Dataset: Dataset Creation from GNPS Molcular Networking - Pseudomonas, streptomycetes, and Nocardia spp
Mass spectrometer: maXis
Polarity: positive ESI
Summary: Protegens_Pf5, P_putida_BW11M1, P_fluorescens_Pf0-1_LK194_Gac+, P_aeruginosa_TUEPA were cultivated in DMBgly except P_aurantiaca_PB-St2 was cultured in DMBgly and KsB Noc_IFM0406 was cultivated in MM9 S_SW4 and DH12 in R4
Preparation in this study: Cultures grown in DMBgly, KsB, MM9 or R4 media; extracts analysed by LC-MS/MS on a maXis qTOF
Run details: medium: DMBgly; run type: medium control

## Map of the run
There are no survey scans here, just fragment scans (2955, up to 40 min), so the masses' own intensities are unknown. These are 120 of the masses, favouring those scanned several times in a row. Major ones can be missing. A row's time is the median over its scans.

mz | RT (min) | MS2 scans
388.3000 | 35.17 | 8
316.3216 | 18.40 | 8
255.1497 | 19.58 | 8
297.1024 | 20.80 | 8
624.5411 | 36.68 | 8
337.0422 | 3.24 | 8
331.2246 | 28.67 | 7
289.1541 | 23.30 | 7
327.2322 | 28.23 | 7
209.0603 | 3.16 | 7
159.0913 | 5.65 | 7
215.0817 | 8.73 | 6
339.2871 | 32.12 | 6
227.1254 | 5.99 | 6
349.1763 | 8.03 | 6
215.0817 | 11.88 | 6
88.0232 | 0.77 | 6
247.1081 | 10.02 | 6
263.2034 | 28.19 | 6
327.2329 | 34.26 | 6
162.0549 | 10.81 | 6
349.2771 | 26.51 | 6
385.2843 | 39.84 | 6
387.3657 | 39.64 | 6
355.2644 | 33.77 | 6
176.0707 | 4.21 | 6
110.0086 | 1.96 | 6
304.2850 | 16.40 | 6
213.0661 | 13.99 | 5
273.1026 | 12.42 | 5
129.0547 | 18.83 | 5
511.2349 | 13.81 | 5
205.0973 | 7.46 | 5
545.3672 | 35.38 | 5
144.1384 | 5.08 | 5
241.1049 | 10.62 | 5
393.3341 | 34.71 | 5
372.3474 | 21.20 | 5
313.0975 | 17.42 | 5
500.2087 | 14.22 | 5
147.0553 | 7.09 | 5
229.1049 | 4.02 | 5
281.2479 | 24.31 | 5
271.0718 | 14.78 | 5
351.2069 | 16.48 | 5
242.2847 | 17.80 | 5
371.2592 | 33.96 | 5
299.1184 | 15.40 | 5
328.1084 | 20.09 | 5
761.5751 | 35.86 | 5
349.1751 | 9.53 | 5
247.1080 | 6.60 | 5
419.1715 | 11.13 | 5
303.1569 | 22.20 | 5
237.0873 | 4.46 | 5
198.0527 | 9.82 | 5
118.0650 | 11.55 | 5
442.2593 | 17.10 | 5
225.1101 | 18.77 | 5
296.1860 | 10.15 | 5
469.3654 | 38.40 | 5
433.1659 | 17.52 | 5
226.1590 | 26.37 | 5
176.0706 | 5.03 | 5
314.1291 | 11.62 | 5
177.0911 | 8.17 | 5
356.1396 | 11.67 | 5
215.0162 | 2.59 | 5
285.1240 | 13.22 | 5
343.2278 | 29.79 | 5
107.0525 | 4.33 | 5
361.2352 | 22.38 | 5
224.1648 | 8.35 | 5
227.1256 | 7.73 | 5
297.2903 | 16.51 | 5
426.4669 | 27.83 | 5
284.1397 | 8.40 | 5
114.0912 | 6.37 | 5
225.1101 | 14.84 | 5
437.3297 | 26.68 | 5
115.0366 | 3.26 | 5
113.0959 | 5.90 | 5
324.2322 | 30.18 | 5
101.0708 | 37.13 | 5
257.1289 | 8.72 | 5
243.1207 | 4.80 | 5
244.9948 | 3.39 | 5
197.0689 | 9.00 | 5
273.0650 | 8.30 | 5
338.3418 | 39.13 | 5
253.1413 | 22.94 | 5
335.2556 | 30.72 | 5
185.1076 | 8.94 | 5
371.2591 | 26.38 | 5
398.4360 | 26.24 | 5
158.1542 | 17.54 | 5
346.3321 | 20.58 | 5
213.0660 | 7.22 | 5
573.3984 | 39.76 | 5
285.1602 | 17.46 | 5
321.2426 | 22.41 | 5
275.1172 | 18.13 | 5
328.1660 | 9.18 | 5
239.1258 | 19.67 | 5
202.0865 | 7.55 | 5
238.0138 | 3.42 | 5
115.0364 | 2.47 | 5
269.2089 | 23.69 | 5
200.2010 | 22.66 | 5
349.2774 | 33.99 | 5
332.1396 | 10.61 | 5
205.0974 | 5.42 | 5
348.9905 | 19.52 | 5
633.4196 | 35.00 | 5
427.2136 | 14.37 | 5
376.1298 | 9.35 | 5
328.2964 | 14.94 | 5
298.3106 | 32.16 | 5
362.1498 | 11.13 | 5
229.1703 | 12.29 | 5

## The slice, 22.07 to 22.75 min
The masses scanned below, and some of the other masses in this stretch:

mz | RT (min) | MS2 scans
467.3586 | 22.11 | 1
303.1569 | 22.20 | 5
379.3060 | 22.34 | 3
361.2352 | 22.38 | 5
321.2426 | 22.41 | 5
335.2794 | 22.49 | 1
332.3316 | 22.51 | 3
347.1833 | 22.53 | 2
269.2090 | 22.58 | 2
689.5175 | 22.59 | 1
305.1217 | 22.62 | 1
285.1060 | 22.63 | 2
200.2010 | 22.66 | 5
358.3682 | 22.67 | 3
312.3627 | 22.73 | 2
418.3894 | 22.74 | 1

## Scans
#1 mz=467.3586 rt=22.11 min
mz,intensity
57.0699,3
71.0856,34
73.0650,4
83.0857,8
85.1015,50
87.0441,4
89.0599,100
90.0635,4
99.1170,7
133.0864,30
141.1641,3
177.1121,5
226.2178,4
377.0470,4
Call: Tentatively CCCCCCCCCCOCCOCCOCCOCCOCCOCCOCCO or a related isomer (C24H50O8, [M+H]+). Likely class: Organooxygen compounds.
Peaks: 71.0856 C5H11+; 73.0650 C4H9O+; 83.0857 C6H11+; 85.1015 C6H13+; 87.0441 C4H7O2+; 89.0599 C4H9O2+; 99.1170 C7H15+; 133.0864 C6H13O3+; 177.1121 C8H17O4+

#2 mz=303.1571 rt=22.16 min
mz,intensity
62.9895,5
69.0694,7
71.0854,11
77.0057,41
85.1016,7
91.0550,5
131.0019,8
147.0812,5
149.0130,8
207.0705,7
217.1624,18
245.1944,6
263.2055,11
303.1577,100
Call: Ion formula probably C16H24NaO4+.

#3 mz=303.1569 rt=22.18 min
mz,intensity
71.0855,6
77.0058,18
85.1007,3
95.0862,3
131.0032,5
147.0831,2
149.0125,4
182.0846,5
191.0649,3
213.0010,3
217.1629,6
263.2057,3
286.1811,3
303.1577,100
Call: Ion formula probably C16H24NaO4+.

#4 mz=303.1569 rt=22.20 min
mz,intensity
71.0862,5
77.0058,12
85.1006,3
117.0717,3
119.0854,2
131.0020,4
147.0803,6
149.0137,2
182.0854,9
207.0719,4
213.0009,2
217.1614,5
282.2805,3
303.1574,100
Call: Ion formula probably C16H24NaO4+.

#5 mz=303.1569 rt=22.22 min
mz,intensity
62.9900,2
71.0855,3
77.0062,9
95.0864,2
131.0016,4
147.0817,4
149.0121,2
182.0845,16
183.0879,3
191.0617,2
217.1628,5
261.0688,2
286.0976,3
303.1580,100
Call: Ion formula probably C16H24NaO4+. This scan alone may not settle the call.

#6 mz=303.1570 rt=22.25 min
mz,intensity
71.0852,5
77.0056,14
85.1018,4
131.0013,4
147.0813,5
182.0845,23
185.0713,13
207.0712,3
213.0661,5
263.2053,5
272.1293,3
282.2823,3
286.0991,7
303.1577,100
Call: Ion formula probably C16H24NaO4+. This scan alone may not settle the call.

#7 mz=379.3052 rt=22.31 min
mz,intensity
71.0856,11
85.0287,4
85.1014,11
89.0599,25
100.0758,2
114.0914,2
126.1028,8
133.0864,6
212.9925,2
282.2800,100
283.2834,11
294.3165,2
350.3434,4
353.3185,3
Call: Fragments with one fitting formula: 133.0864 C6H13O3+, 126.1028 C6H12N3+, 89.0599 C4H9O2+, 85.1014 C6H13+, 71.0856 C5H11+. Possible markers: 89.0599 (polyethylene glycol unit).

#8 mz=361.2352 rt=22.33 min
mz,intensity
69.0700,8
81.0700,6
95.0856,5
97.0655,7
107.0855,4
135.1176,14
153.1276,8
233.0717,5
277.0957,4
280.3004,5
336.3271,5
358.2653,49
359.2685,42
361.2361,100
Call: Fragments with one fitting formula: 153.1276 C10H17O+, 135.1176 C10H15+, 107.0855 C8H11+, 97.0655 C6H9O+, 95.0856 C7H11+, 81.0700 C6H9+, 69.0700 C5H9+.

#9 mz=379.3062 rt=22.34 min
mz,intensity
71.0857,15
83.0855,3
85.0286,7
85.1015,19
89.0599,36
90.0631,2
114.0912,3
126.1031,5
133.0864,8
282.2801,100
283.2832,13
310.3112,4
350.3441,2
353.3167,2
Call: Fragments with one fitting formula: 133.0864 C6H13O3+, 126.1031 C6H12N3+, 89.0599 C4H9O2+, 85.1015 C6H13+, 85.0286 C4H5O2+, 71.0857 C5H11+. Possible markers: 89.0599 (polyethylene glycol unit). Candidate ion formulas, none certain: C21H39N4O2+ 0.17.

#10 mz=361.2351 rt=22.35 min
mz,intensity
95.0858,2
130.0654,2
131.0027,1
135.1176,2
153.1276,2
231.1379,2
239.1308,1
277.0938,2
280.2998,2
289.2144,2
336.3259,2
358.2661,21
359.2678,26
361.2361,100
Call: Fragments with one fitting formula: 153.1276 C10H17O+, 135.1176 C10H15+, 130.0654 C9H8N+, 95.0858 C7H11+.

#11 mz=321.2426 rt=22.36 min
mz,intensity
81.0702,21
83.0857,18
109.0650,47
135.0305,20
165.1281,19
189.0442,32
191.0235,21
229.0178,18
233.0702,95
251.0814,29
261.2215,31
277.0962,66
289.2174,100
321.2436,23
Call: Ion C20H33O3+, likely [M+H]+ of C20H32O3; structure open.

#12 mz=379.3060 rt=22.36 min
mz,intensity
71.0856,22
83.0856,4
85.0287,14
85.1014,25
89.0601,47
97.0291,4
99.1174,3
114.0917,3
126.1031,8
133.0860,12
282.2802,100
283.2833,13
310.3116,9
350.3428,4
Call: Ion formula probably C20H43O6+. The call may need more than this one scan.
Peaks: 71.0856 C5H11+; 83.0856 C6H11+; 85.0287 C4H5O2+; 85.1014 C6H13+; 89.0601 C4H9O2+; 133.0860 C6H13O3+
Chance of each structure for C20H42O6 [M+H]+: 2-[2-[2-[2-(2-decoxyethoxy)ethoxy]ethoxy]ethoxy]ethanol, CCCCCCCCCCOCCOCCOCCOCCOCCO 0.29; CCCCCCC(C)CCOCCOCCOCCOCCOCCO 0.03; something else 0.68

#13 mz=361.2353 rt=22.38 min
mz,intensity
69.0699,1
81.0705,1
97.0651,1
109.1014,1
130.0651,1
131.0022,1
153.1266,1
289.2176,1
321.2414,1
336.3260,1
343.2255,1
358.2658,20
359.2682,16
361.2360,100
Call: Fragments with one fitting formula: 97.0651 C6H9O+, 81.0705 C6H9+.

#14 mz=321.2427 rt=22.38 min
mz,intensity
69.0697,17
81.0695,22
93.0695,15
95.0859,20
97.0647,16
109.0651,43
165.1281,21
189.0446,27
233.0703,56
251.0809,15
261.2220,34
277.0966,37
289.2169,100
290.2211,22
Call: Ion C20H33O3+, likely [M+H]+ of C20H32O3; structure open.
Peaks: 69.0697 C5H9+; 81.0695 C6H9+; 93.0695 C7H9+; 95.0859 C7H11+; 97.0647 C6H9O+; 109.0651 C7H9O+; 165.1281 C11H17O+; 261.2220 C18H29O+ (loss of C2H4O2); 289.2169 C19H29O2+ (loss of CH4O)

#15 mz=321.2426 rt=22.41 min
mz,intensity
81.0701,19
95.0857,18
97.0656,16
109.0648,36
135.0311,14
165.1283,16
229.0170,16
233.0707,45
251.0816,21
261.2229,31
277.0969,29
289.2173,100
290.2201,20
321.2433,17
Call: Ion C20H33O3+, likely [M+H]+ of C20H32O3; structure open.
Peaks: 81.0701 C6H9+; 95.0857 C7H11+; 97.0656 C6H9O+; 109.0648 C7H9O+; 165.1283 C11H17O+; 261.2229 C18H29O+ (loss of C2H4O2); 289.2173 C19H29O2+ (loss of CH4O); 321.2433 C20H33O3+ (precursor)

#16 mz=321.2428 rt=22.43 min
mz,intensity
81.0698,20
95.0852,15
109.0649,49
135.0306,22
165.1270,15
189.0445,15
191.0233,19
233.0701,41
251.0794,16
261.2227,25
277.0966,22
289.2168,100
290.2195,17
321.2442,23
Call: Ion C20H33O3+, likely [M+H]+ of C20H32O3; structure open.
Peaks: 81.0698 C6H9+; 95.0852 C7H11+; 109.0649 C7H9O+; 165.1270 C11H17O+; 261.2227 C18H29O+ (loss of C2H4O2); 289.2168 C19H29O2+ (loss of CH4O); 321.2442 C20H33O3+ (precursor)

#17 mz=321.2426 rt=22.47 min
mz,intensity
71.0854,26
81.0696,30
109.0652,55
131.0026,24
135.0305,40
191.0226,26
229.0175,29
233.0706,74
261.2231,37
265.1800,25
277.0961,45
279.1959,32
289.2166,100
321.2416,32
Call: Ion C20H33O3+, likely [M+H]+ of C20H32O3; structure open.
Peaks: 71.0854 C5H11+; 81.0696 C6H9+; 109.0652 C7H9O+; 265.1800 C16H25O3+ (loss of C4H8); 279.1959 C17H27O3+ (loss of C3H6); 289.2166 C19H29O2+ (loss of CH4O); 321.2416 C20H33O3+ (precursor)

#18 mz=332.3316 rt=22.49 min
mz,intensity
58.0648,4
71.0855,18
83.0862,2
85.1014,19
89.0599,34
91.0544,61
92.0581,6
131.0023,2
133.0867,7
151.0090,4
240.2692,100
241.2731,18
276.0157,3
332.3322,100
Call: Benzyl-dimethyl-tetradecylammonium, CCCCCCCCCCCCCC[N+](C)(C)Cc1ccccc1 or a close isomer (C23H42N, [M]+). Likely class: Benzene and substituted derivatives.
Peaks: 58.0648 C3H8N+; 71.0855 C5H11+; 85.1014 C6H13+; 91.0544 C7H7+; 240.2692 C16H34N+ (loss of C7H8); 332.3322 C23H42N+ (precursor)

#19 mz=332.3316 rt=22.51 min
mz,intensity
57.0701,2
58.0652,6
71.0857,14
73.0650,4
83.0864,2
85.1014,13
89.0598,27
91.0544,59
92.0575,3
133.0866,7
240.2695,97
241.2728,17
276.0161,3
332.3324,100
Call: Benzyl-dimethyl-tetradecylammonium, CCCCCCCCCCCCCC[N+](C)(C)Cc1ccccc1 or a close isomer (C23H42N, [M]+). Likely class: Benzene and substituted derivatives.
Peaks: 58.0652 C3H8N+; 71.0857 C5H11+; 85.1014 C6H13+; 91.0544 C7H7+; 240.2695 C16H34N+ (loss of C7H8); 332.3324 C23H42N+ (precursor)

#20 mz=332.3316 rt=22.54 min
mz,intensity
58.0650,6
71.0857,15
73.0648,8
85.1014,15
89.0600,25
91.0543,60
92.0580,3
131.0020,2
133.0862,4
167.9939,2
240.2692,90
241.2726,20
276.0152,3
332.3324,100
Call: Benzyl-dimethyl-tetradecylammonium, CCCCCCCCCCCCCC[N+](C)(C)Cc1ccccc1 or a close isomer (C23H42N, [M]+). Likely class: Benzene and substituted derivatives.
Peaks: 58.0650 C3H8N+; 71.0857 C5H11+; 85.1014 C6H13+; 91.0543 C7H7+; 240.2692 C16H34N+ (loss of C7H8); 332.3324 C23H42N+ (precursor)

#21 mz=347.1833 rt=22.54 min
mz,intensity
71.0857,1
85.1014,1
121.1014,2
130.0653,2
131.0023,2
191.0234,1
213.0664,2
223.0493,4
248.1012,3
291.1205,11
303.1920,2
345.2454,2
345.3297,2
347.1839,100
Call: Precursor loses C4H8 to 291.1205. Fragments with one fitting formula: 130.0653 C9H8N+, 121.1014 C9H13+, 85.1014 C6H13+, 71.0857 C5H11+. Possible markers: 130.0653 (indole methylene).

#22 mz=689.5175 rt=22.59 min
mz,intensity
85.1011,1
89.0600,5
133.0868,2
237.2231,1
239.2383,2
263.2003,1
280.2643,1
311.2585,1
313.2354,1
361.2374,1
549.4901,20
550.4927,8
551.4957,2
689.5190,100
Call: Fragments with one fitting formula: 133.0868 C6H13O3+, 89.0600 C4H9O2+, 85.1011 C6H13+. Possible markers: 89.0600 (polyethylene glycol unit).

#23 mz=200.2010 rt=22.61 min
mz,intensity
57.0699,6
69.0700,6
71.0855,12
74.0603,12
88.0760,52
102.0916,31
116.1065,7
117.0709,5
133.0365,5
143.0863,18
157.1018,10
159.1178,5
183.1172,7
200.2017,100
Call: Ion C12H26NO+, likely [M+H]+ of C12H25NO; structure open.
Peaks: 57.0699 C4H9+; 69.0700 C5H9+; 71.0855 C5H11+; 74.0603 C3H8NO+; 88.0760 C4H10NO+; 102.0916 C5H12NO+ (loss of C7H14); 116.1065 C6H14NO+ (loss of C6H12); 200.2017 C12H26NO+ (precursor)
Chance of each structure for C12H25NO [M+H]+: Dodecanamide, CCCCCCCCCCCC(N)=O 0.47; something else 0.53

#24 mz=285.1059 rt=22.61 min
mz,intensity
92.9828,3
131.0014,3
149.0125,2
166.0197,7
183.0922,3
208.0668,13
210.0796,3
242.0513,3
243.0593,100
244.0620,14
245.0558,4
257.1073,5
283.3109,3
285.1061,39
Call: Ion C16H17N2OS+, likely [M+H]+ of C16H16N2OS; structure open. Likely class: Benzothiazoles.
Peaks: 208.0668 C10H12N2OS+•; 243.0593 C13H11N2OS+ (loss of C3H6); 285.1061 C16H17N2OS+ (precursor)
Chance of each structure for C16H16N2OS [M+H]+: CC(C)n1c(=O)sc2cc(Nc3ccccc3)ccc21 (in silico) 0.12; CCCn1c(=O)sc2cc(Nc3ccccc3)ccc21 (in silico) 0.03; something else 0.85

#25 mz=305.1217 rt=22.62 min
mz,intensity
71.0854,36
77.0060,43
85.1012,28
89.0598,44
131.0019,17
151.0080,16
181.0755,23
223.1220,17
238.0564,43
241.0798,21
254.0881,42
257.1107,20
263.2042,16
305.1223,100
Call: Fragments with one fitting formula: 89.0598 C4H9O2+, 85.1012 C6H13+, 71.0854 C5H11+. Possible markers: 89.0598 (polyethylene glycol unit).

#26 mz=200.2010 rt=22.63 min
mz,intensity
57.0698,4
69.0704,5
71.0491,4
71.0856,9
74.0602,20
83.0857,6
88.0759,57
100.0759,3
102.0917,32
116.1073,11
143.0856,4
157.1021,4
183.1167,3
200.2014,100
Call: [M+H]+ of C12H25NO; probably Dodecanamide, CCCCCCCCCCCC(N)=O or a near isomer. Likely class: Fatty Acyls.
Peaks: 57.0698 C4H9+; 69.0704 C5H9+; 71.0491 C4H7O+; 71.0856 C5H11+; 74.0602 C3H8NO+; 83.0857 C6H11+; 88.0759 C4H10NO+; 100.0759 C5H10NO+; 102.0917 C5H12NO+ (loss of C7H14); 116.1073 C6H14NO+ (loss of C6H12); 200.2014 C12H26NO+ (precursor)

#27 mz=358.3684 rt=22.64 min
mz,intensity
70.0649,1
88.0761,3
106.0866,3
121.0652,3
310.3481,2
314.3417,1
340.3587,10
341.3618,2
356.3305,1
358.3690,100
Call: Composition C22H48NO2+; not identified further.
Peaks: 310.3481 C21H44N+ (loss of CH4O2); 314.3417 C20H44NO+ (loss of C2H4O); 340.3587 C22H46NO+ (loss of H2O); 358.3690 C22H48NO2+ (precursor)

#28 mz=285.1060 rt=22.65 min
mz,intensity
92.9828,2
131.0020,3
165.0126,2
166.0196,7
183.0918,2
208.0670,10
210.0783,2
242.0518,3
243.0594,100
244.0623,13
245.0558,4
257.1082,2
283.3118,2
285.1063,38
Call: Ion C16H17N2OS+, likely [M+H]+ of C16H16N2OS; structure open. Likely class: Benzothiazoles.
Peaks: 208.0670 C10H12N2OS+•; 243.0594 C13H11N2OS+ (loss of C3H6); 285.1063 C16H17N2OS+ (precursor)
Chance of each structure for C16H16N2OS [M+H]+: CC(C)n1c(=O)sc2cc(Nc3ccccc3)ccc21 (in silico) 0.12; CCCn1c(=O)sc2cc(Nc3ccccc3)ccc21 (in silico) 0.03; something else 0.85

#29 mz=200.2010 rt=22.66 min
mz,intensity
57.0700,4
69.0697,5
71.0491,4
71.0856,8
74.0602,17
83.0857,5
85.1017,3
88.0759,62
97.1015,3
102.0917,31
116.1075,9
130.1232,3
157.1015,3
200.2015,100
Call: [M+H]+ of C12H25NO; probably Dodecanamide, CCCCCCCCCCCC(N)=O or a near isomer. Likely class: Fatty Acyls.
Peaks: 57.0700 C4H9+; 69.0697 C5H9+; 71.0491 C4H7O+; 71.0856 C5H11+; 74.0602 C3H8NO+; 83.0857 C6H11+; 85.1017 C6H13+; 88.0759 C4H10NO+; 97.1015 C7H13+; 102.0917 C5H12NO+ (loss of C7H14); 116.1075 C6H14NO+ (loss of C6H12); 130.1232 C7H16NO+ (loss of C5H10); 200.2015 C12H26NO+ (precursor)

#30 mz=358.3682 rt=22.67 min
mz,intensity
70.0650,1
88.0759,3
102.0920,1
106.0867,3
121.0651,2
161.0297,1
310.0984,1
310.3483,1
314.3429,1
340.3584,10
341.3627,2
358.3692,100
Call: Composition C22H48NO2+; not identified further.
Peaks: 310.3483 C21H44N+ (loss of CH4O2); 314.3429 C20H44NO+ (loss of C2H4O); 340.3584 C22H46NO+ (loss of H2O); 358.3692 C22H48NO2+ (precursor)

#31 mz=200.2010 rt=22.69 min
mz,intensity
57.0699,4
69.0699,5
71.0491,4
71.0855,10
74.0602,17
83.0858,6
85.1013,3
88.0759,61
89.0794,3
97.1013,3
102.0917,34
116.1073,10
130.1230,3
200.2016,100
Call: [M+H]+ of C12H25NO; probably Dodecanamide, CCCCCCCCCCCC(N)=O or a near isomer. Likely class: Fatty Acyls.
Peaks: 57.0699 C4H9+; 69.0699 C5H9+; 71.0491 C4H7O+; 71.0855 C5H11+; 74.0602 C3H8NO+; 83.0858 C6H11+; 85.1013 C6H13+; 88.0759 C4H10NO+; 97.1013 C7H13+; 102.0917 C5H12NO+ (loss of C7H14); 116.1073 C6H14NO+ (loss of C6H12); 130.1230 C7H16NO+ (loss of C5H10); 200.2016 C12H26NO+ (precursor)

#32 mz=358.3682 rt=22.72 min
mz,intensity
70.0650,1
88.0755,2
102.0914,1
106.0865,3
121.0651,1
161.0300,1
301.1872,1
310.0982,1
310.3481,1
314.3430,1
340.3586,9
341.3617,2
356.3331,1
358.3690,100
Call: Composition C22H48NO2+; not identified further.
Peaks: 310.3481 C21H44N+ (loss of CH4O2); 314.3430 C20H44NO+ (loss of C2H4O); 340.3586 C22H46NO+ (loss of H2O); 358.3690 C22H48NO2+ (precursor)

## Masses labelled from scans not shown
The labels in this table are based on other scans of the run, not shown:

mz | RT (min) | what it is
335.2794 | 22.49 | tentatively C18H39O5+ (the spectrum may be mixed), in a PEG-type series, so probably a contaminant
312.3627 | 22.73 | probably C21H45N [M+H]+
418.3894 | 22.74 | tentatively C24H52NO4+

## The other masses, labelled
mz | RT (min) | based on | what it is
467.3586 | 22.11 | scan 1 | tentatively CCCCCCCCCCOCCOCCOCCOCCOCCOCCOCCO or an isomer, C24H50O8 [M+H]+, usually a lab contaminant
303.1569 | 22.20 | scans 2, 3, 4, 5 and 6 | tentatively C16H24NaO4+
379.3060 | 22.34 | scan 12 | tentatively C20H43O6+, in a PEG-type series, so probably a contaminant
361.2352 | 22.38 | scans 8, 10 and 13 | not assigned
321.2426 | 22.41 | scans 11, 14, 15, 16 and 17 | probably C20H32O3 [M+H]+
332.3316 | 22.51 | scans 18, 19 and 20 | Benzyl-dimethyl-tetradecylammonium or an isomer, C23H42N [M]+, usually a lab contaminant
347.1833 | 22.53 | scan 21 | not assigned
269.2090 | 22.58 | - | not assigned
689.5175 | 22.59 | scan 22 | not assigned
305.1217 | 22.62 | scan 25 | not assigned
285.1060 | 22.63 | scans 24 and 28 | probably C16H16N2OS [M+H]+
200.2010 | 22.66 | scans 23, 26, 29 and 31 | likely Dodecanamide or an isomer, C12H25NO [M+H]+, usually a lab contaminant
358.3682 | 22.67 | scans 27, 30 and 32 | C22H48NO2+